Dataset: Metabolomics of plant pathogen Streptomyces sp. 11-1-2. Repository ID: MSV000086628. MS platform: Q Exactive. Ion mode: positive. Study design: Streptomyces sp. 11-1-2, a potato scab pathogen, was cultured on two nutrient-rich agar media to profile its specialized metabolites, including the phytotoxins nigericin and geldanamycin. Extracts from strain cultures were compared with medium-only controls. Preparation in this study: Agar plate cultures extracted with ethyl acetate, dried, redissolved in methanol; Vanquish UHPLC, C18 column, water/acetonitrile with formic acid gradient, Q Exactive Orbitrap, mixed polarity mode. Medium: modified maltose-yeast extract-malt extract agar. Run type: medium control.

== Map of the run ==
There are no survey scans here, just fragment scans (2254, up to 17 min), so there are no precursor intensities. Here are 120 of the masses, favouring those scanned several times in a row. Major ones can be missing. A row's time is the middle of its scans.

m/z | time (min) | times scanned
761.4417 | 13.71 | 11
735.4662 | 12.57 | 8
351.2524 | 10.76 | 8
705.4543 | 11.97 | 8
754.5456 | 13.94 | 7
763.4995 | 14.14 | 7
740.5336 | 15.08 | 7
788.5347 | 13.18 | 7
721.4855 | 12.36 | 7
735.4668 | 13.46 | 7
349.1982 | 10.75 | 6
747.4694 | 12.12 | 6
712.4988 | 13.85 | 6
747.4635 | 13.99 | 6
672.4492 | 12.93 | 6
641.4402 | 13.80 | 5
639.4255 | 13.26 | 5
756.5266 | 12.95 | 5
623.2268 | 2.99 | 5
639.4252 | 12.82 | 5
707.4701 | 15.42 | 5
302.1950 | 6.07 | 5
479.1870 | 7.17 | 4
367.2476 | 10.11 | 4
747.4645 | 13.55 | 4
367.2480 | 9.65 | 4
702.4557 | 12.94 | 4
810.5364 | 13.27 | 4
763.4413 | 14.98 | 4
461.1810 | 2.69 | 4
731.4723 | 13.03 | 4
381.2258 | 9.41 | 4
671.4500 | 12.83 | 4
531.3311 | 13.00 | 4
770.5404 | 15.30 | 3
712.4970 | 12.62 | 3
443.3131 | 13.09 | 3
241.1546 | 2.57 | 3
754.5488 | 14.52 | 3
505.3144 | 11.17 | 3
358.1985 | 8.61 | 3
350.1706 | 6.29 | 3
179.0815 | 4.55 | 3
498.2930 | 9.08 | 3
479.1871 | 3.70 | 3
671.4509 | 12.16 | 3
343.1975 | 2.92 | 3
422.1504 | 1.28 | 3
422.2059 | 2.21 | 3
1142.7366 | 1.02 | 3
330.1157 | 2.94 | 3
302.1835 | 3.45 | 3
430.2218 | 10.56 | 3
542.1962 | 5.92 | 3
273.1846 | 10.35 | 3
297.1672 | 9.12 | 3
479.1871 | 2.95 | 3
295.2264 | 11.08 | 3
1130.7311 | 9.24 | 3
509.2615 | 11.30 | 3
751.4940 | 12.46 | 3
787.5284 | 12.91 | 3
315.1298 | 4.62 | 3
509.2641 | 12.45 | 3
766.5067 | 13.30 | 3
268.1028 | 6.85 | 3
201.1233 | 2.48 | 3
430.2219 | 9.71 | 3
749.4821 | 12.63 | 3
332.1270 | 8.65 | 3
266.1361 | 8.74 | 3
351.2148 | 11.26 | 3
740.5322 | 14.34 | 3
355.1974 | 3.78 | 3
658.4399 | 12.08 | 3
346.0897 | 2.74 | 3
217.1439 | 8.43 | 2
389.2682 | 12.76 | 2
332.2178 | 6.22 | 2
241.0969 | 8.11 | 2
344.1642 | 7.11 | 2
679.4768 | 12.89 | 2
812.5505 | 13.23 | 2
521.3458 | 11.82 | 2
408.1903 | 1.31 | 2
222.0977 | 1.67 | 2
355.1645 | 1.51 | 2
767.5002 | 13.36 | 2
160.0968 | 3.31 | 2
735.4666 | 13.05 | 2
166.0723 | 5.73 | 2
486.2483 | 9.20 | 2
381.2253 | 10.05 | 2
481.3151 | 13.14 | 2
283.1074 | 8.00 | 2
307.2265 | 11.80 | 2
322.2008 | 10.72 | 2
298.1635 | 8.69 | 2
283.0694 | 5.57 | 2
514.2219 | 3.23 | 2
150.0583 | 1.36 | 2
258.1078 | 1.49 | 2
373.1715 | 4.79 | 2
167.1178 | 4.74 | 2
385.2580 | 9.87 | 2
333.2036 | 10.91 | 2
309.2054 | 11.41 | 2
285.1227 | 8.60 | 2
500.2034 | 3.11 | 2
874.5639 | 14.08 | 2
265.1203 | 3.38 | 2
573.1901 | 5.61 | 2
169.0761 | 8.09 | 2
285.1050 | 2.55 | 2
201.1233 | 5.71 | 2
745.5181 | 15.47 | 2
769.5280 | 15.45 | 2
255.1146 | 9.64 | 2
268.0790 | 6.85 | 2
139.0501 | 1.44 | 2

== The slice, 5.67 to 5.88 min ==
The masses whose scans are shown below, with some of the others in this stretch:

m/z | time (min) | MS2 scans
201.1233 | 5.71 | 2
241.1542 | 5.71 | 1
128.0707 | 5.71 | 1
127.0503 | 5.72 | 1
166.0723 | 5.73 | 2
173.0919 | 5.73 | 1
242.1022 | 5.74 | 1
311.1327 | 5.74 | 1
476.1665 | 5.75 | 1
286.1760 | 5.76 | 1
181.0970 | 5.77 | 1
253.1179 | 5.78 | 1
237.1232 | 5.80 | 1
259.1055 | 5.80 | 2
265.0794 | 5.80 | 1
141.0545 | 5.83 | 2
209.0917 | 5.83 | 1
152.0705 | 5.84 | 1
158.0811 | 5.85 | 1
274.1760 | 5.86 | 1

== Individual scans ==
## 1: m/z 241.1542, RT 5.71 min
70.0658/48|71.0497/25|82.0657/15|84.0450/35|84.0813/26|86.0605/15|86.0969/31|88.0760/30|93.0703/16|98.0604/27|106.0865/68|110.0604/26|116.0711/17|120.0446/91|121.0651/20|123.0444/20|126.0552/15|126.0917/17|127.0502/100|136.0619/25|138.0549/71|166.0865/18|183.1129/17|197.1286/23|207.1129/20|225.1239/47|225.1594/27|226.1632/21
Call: Low-mass fragments fit 166.0865 C9H12NO2+, 138.0549 C7H8NO2+, 127.0502 C5H7N2O2+, 126.0917 C7H12NO+, 126.0552 C6H8NO2+, 123.0444 C7H7O2+, 121.0651 C8H9O+, 116.0711 C5H10NO2+, 110.0604 C6H8NO+, 106.0865 C4H12NO2+, 98.0604 C5H8NO+, 93.0703 C7H9+, 88.0760 C4H10NO+, 86.0969 C5H12N+, 86.0605 C4H8NO+, 84.0813 C5H10N+, 84.0450 C4H6NO+, 82.0657 C5H8N+, 71.0497 C4H7O+. Possible markers: 86.0969 (leucine or isoleucine immonium), 84.0813 (lysine or pipecolate immonium), 84.0450 (glutamate or glutamine fragment). Formula: undetermined. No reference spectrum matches.

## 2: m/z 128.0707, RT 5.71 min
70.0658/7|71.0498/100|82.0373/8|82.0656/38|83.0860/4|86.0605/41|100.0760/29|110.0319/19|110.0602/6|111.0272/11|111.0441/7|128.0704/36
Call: Ion formula C6H10NO2+; adduct and structure open. Estimated probability 0.99.
Annotated peaks:
70.0658: C4H8N+ (C2H2O2 lost)
71.0498: C4H7O+ (C2H3NO lost)
82.0656: C5H8N+ (CH2O2 lost)
86.0605: C4H8NO+ (C2H2O lost)
100.0760: C5H10NO+ (CO lost)
110.0602: C6H8NO+ (H2O lost)
111.0441: C6H7O2+ (NH3 lost)
128.0704: C6H10NO2+ (precursor)

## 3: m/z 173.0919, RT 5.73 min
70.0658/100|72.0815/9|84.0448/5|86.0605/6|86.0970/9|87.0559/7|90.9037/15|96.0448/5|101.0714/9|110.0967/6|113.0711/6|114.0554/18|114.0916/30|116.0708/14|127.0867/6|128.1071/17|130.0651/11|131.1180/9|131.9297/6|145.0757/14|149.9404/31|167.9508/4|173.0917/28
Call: C7H13N2O3+; most likely C7H12N2O3 as [M+H]+. No structure assigned. Estimated probability 0.78.
Annotated peaks:
70.0658: C4H8N+
72.0815: C4H10N+
84.0448: C4H6NO+ (C3H7NO2 lost)
86.0605: C4H8NO+ (C3H5NO2 lost)
86.0970: C5H12N+ (C2HNO3 lost)
87.0559: C3H7N2O+ (C4H6O2 lost)
96.0448: C5H6NO+ (C2H7NO2 lost)
101.0714: C4H9N2O+ (C3H4O2 lost)
113.0711: C5H9N2O+ (C2H4O2 lost)
114.0554: C5H8NO2+ (C2H5NO lost)
114.0916: C6H12NO+ (CHNO2 lost)
116.0708: C5H10NO2+ (C2H3NO lost)
127.0867: C6H11N2O+ (CH2O2 lost)
173.0917: C7H13N2O3+ (precursor)

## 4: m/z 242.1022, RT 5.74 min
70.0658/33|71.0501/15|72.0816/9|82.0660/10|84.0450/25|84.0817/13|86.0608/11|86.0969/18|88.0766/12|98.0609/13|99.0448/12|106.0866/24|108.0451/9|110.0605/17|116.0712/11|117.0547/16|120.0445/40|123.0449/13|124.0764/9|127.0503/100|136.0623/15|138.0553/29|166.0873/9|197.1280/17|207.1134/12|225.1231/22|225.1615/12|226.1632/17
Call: Tentative composition C11H16NO5+. Estimated probability 0.82.
Annotated peaks:
70.0658: C4H8N+
71.0501: C4H7O+
72.0816: C4H10N+
82.0660: C5H8N+
84.0450: C4H6NO+
84.0817: C5H10N+
86.0608: C4H8NO+
86.0969: C5H12N+
88.0766: C4H10NO+
98.0609: C5H8NO+
99.0448: C5H7O2+
106.0866: C4H12NO2+
108.0451: C6H6NO+
110.0605: C6H8NO+
116.0712: C5H10NO2+
117.0547: C5H9O3+
120.0445: C7H6NO+
123.0449: C7H7O2+
124.0764: C7H10NO+
138.0553: C7H8NO2+
166.0873: C9H12NO2+ (C2H4O3 lost)

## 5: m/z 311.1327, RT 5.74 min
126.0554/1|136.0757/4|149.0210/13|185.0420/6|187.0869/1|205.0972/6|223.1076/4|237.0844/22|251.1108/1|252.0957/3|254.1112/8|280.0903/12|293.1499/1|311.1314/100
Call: Mass differences fit CH5N to 280.0903. Low-mass fragments fit 126.0554 C6H8NO2+. Formula: undetermined. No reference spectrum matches.

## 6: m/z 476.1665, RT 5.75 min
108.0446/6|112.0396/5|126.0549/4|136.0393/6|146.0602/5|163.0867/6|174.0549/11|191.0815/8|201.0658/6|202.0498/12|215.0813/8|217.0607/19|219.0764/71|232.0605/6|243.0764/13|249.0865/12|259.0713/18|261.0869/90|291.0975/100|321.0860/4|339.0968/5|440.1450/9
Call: Low-mass fragments fit 108.0446 C6H6NO+. Tentative formulas, best first: C22H26N3O9+, score 0.29. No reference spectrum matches.

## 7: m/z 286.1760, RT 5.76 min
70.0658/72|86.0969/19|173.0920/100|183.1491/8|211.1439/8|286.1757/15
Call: [M+H]+ of C13H23N3O4; a weak lead is Ile-Pro-Gly, CCC(C)C(N)C(=O)N1CCCC1C(=O)NCC(=O)O or something close to it. Estimated probability 0.51. Class: Carboxylic acids and derivatives.
Annotated peaks:
70.0658: C4H8N+
86.0969: C5H12N+
173.0920: C7H13N2O3+
183.1491: C10H19N2O+
211.1439: C11H19N2O2+ (C2H5NO2 lost)
286.1757: C13H24N3O4+ (precursor)

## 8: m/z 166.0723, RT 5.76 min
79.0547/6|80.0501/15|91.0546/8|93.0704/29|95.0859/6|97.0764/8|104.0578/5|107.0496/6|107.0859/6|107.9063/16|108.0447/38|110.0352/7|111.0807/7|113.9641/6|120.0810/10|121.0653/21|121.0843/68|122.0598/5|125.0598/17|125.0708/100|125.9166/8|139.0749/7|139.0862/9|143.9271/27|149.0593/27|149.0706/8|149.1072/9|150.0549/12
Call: Tentative composition C6H8N5O+. This spectrum alone may not be enough to confirm it. Some main peaks are unassigned, so the spectrum may be mixed.

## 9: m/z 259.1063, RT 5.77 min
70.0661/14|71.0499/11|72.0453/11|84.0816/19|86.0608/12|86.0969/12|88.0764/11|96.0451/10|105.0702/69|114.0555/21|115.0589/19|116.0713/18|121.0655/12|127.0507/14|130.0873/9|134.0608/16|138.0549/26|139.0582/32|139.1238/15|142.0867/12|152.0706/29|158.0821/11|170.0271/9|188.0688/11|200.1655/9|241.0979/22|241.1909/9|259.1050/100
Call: Low-mass fragments fit 152.0706 C8H10NO2+, 142.0867 C7H12NO2+, 138.0549 C7H8NO2+, 127.0507 C5H7N2O2+, 121.0655 C8H9O+, 114.0555 C5H8NO2+, 105.0702 C8H9+, 86.0969 C5H12N+. Possible markers: 86.0969 (leucine or isoleucine immonium). Formula: undetermined. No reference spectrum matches.

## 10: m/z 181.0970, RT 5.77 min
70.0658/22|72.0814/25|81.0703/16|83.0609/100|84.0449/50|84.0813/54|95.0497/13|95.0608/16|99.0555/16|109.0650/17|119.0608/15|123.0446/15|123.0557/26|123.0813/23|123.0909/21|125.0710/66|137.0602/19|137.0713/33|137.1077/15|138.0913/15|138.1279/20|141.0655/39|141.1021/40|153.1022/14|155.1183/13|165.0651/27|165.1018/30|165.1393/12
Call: Ion formula C9H13N2O2+; adduct and structure open. This scan alone may not settle the call. Estimated probability 0.96.
Annotated peaks:
70.0658: C4H8N+
72.0814: C4H10N+
81.0703: C6H9+
83.0609: C4H7N2+ (C5H6O2 lost)
84.0449: C4H6NO+ (C5H7NO lost)
84.0813: C5H10N+ (C4H3NO2 lost)
95.0497: C6H7O+ (C3H6N2O lost)
95.0608: C5H7N2+ (C4H6O2 lost)
99.0555: C4H7N2O+ (C5H6O lost)
109.0650: C7H9O+ (C2H4N2O lost)
119.0608: C7H7N2+ (C2H6O2 lost)
123.0446: C7H7O2+ (C2H6N2 lost)
123.0557: C6H7N2O+ (C3H6O lost)
123.0813: C8H11O+ (CH2N2O lost)
123.0909: C7H11N2+ (C2H2O2 lost)
125.0710: C6H9N2O+ (C3H4O lost)
137.0602: C8H9O2+ (CH4N2 lost)
137.0713: C7H9N2O+ (C2H4O lost)
137.1077: C8H13N2+ (CO2 lost)
138.0913: C8H12NO+ (HNCO lost)
141.0655: C6H9N2O2+ (C3H4 lost)
153.1022: C8H13N2O+ (CO lost)
165.0651: C8H9N2O2+ (CH4 lost)

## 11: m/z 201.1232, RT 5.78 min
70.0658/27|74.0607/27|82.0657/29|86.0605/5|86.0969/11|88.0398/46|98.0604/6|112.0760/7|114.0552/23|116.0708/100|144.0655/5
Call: Ion formula C9H17N2O3+; adduct and structure open. Estimated probability 0.99.
Annotated peaks:
70.0658: C4H8N+
74.0607: C3H8NO+
82.0657: C5H8N+
86.0605: C4H8NO+
86.0969: C5H12N+
88.0398: C3H6NO2+
98.0604: C5H8NO+
112.0760: C6H10NO+ (C3H7NO2 lost)
114.0552: C5H8NO2+ (C4H9NO lost)
116.0708: C5H10NO2+ (C4H7NO lost)
144.0655: C6H10NO3+ (C3H7N lost)

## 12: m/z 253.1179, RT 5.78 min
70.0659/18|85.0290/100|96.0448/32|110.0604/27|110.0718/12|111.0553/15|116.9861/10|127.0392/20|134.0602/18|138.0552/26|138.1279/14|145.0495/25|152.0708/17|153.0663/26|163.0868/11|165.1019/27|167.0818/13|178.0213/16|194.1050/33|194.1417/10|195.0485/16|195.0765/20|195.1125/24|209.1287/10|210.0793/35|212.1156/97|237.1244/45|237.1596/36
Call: Mass differences fit CO2 to 209.1287. Low-mass fragments fit 167.0818 C8H11N2O2+, 153.0663 C7H9N2O2+, 152.0708 C8H10NO2+, 145.0495 C6H9O4+, 138.1279 C9H16N+, 138.0552 C7H8NO2+, 127.0392 C6H7O3+, 111.0553 C5H7N2O+, 110.0718 C5H8N3+, 110.0604 C6H8NO+, 96.0448 C5H6NO+, 85.0290 C4H5O2+. Formula: undetermined. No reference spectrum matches.

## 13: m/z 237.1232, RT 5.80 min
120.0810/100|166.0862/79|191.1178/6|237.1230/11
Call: Ion formula C12H17N2O3+; adduct and structure open. Estimated probability 1.00.
Annotated peaks:
120.0810: C8H10N+
166.0862: C9H12NO2+ (C3H5NO lost)
191.1178: C11H15N2O+ (CH2O2 lost)
237.1230: C12H17N2O3+ (precursor)

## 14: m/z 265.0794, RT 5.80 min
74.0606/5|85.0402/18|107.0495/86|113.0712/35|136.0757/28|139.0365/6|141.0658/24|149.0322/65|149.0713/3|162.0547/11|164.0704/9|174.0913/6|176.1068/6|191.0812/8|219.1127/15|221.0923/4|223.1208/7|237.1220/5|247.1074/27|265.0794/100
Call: [M+Na]+ of C10H14N2O5; probably Thymidine, Cc1cn(C2CC(O)C(CO)O2)c(=O)[nH]c1=O or a near isomer. Estimated probability 0.74.
Structure candidates for C10H14N2O5 [M+Na]+, most likely first:
Thymidine, Cc1cn(C2CC(O)C(CO)O2)c(=O)[nH]c1=O (36%)
Cc1cn(C2OCC(O)C2CO)c(=O)nc1O (3%)
other (61%)
Annotated peaks:
74.0606: C3H8NO+
85.0402: C3H5N2O+
107.0495: C7H7O+
113.0712: C5H9N2O+
136.0757: C8H10NO+
139.0365: C5H8NaO3+
141.0658: C6H9N2O2+
149.0322: C5H6N2NaO2+
149.0713: C8H9N2O+
162.0547: C9H8NO2+
164.0704: C9H10NO2+
191.0812: C10H11N2O2+
265.0794: C10H14N2NaO5+ (precursor)

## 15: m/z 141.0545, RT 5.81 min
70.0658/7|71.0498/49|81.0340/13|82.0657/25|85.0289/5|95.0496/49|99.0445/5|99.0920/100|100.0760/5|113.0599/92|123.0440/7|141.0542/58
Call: Ion formula C7H9O3+; adduct and structure open. Estimated probability 0.99.
Annotated peaks:
71.0498: C4H7O+ (C3H2O2 lost)
81.0340: C5H5O+ (C2H4O2 lost)
85.0289: C4H5O2+ (C3H4O lost)
95.0496: C6H7O+ (CH2O2 lost)
99.0445: C5H7O2+ (C2H2O lost)
113.0599: C6H9O2+ (CO lost)
123.0440: C7H7O2+ (H2O lost)
141.0542: C7H9O3+ (precursor)

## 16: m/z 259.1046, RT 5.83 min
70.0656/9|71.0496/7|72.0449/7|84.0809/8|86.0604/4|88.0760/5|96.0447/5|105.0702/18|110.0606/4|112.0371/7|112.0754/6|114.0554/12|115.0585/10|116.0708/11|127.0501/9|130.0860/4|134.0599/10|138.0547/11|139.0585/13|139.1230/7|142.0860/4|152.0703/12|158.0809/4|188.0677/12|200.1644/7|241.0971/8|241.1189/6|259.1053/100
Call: Tentative composition C12H16N2NaO3+. Another ion of the same compound would help confirm this. Estimated probability 0.70.
Annotated peaks:
70.0656: C4H8N+
71.0496: C4H7O+
72.0449: C3H6NO+
84.0809: C5H10N+
86.0604: C4H8NO+
88.0760: C4H10NO+
96.0447: C5H6NO+
105.0702: C8H9+
110.0606: C6H8NO+
112.0371: C3H7NNaO2+
112.0754: C6H10NO+
114.0554: C5H8NO2+
116.0708: C5H10NO2+
127.0501: C5H7N2O2+
130.0860: C6H12NO2+
134.0599: C8H8NO+
138.0547: C7H8NO2+
139.1230: C8H15N2+
142.0860: C7H12NO2+
152.0703: C8H10NO2+
158.0809: C7H12NO3+
188.0677: C9H11NNaO2+ (C3H5NO lost)
259.1053: C12H16N2NaO3+ (precursor)

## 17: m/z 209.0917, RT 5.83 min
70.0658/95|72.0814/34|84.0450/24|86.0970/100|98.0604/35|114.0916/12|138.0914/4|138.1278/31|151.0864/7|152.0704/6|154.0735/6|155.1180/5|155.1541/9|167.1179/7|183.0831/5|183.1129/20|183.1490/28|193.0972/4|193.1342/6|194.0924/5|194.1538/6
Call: Tentative composition C10H13N2O3+.

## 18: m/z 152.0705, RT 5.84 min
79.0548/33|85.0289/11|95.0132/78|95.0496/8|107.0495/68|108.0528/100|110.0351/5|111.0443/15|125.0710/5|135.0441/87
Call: Ion formula C8H10NO2+; adduct and structure open. Estimated probability 1.00.
Annotated peaks:
79.0548: C6H7+ (C2H3NO2 lost)
85.0289: C4H5O2+ (C4H5N lost)
95.0132: C5H3O2+ (C3H7N lost)
95.0496: C6H7O+ (C2H3NO lost)
107.0495: C7H7O+ (CH3NO lost)
111.0443: C6H7O2+ (C2H3N lost)
135.0441: C8H7O2+ (NH3 lost)

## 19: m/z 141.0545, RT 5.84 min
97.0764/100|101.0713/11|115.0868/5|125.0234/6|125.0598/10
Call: Ion formula C7H9O3+; adduct and structure open. This scan alone may not settle the call. Some main peaks are unassigned, so the spectrum may be mixed.

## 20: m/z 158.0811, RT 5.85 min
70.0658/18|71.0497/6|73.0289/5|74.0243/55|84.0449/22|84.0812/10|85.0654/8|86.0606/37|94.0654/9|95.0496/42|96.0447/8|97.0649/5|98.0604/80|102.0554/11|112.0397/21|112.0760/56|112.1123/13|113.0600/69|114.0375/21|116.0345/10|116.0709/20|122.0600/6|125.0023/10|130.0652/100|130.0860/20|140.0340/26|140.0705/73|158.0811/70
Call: Ion formula C7H12NO3+; adduct and structure open. Estimated probability 0.98.
Annotated peaks:
70.0658: C4H8N+ (C3H4O3 lost)
71.0497: C4H7O+ (C3H5NO2 lost)
73.0289: C3H5O2+ (C4H7NO lost)
74.0243: C2H4NO2+ (C5H8O lost)
84.0449: C4H6NO+ (C3H6O2 lost)
84.0812: C5H10N+ (C2H2O3 lost)
85.0654: C5H9O+ (C2H3NO2 lost)
86.0606: C4H8NO+ (C3H4O2 lost)
94.0654: C6H8N+ (CH2O2 + H2O lost)
95.0496: C6H7O+ (CH5NO2 lost)
96.0447: C5H6NO+ (C2H6O2 lost)
97.0649: C6H9O+ (CH3NO2 lost)
98.0604: C5H8NO+ (C2H4O2 lost)
102.0554: C4H8NO2+ (C3H4O lost)
112.0397: C5H6NO2+ (C2H6O lost)
112.0760: C6H10NO+ (CH2O2 lost)
113.0600: C6H9O2+ (CH3NO lost)
116.0345: C4H6NO3+ (C3H6 lost)
116.0709: C5H10NO2+ (C2H2O lost)
122.0600: C7H8NO+ (2 H2O lost)
130.0860: C6H12NO2+ (CO lost)
140.0705: C7H10NO2+ (H2O lost)
158.0811: C7H12NO3+ (precursor)

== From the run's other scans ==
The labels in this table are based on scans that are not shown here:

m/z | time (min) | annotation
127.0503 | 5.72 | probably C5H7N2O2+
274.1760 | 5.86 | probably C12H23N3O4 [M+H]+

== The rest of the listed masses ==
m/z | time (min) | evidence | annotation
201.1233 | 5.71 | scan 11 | C9H17N2O3+
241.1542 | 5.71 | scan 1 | unlabelled
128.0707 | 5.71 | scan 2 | C6H10NO2+
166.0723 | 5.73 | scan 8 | tentatively C6H8N5O+ (the spectrum may be mixed)
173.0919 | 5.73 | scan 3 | probably C7H12N2O3 [M+H]+
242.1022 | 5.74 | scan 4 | tentatively C11H16NO5+
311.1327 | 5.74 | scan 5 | unlabelled
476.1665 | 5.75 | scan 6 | unlabelled
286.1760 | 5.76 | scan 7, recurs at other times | tentatively Ile-Pro-Gly or an isomer, C13H23N3O4 [M+H]+ (perhaps background, or a peak's tail)
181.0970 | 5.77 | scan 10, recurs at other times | probably C9H13N2O2+ (perhaps background, or a peak's tail)
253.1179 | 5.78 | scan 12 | unlabelled
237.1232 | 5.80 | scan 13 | C12H17N2O3+
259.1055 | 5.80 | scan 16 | tentatively C12H16N2NaO3+
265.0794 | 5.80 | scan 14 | likely Thymidine or an isomer, C10H14N2O5 [M+Na]+
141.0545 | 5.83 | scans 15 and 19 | C7H9O3+
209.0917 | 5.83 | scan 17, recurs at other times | tentatively C10H13N2O3+ (perhaps background, or a peak's tail)
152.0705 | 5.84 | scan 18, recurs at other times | C8H10NO2+ (perhaps background, or a peak's tail)
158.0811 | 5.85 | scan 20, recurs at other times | C7H12NO3+ (perhaps background, or a peak's tail)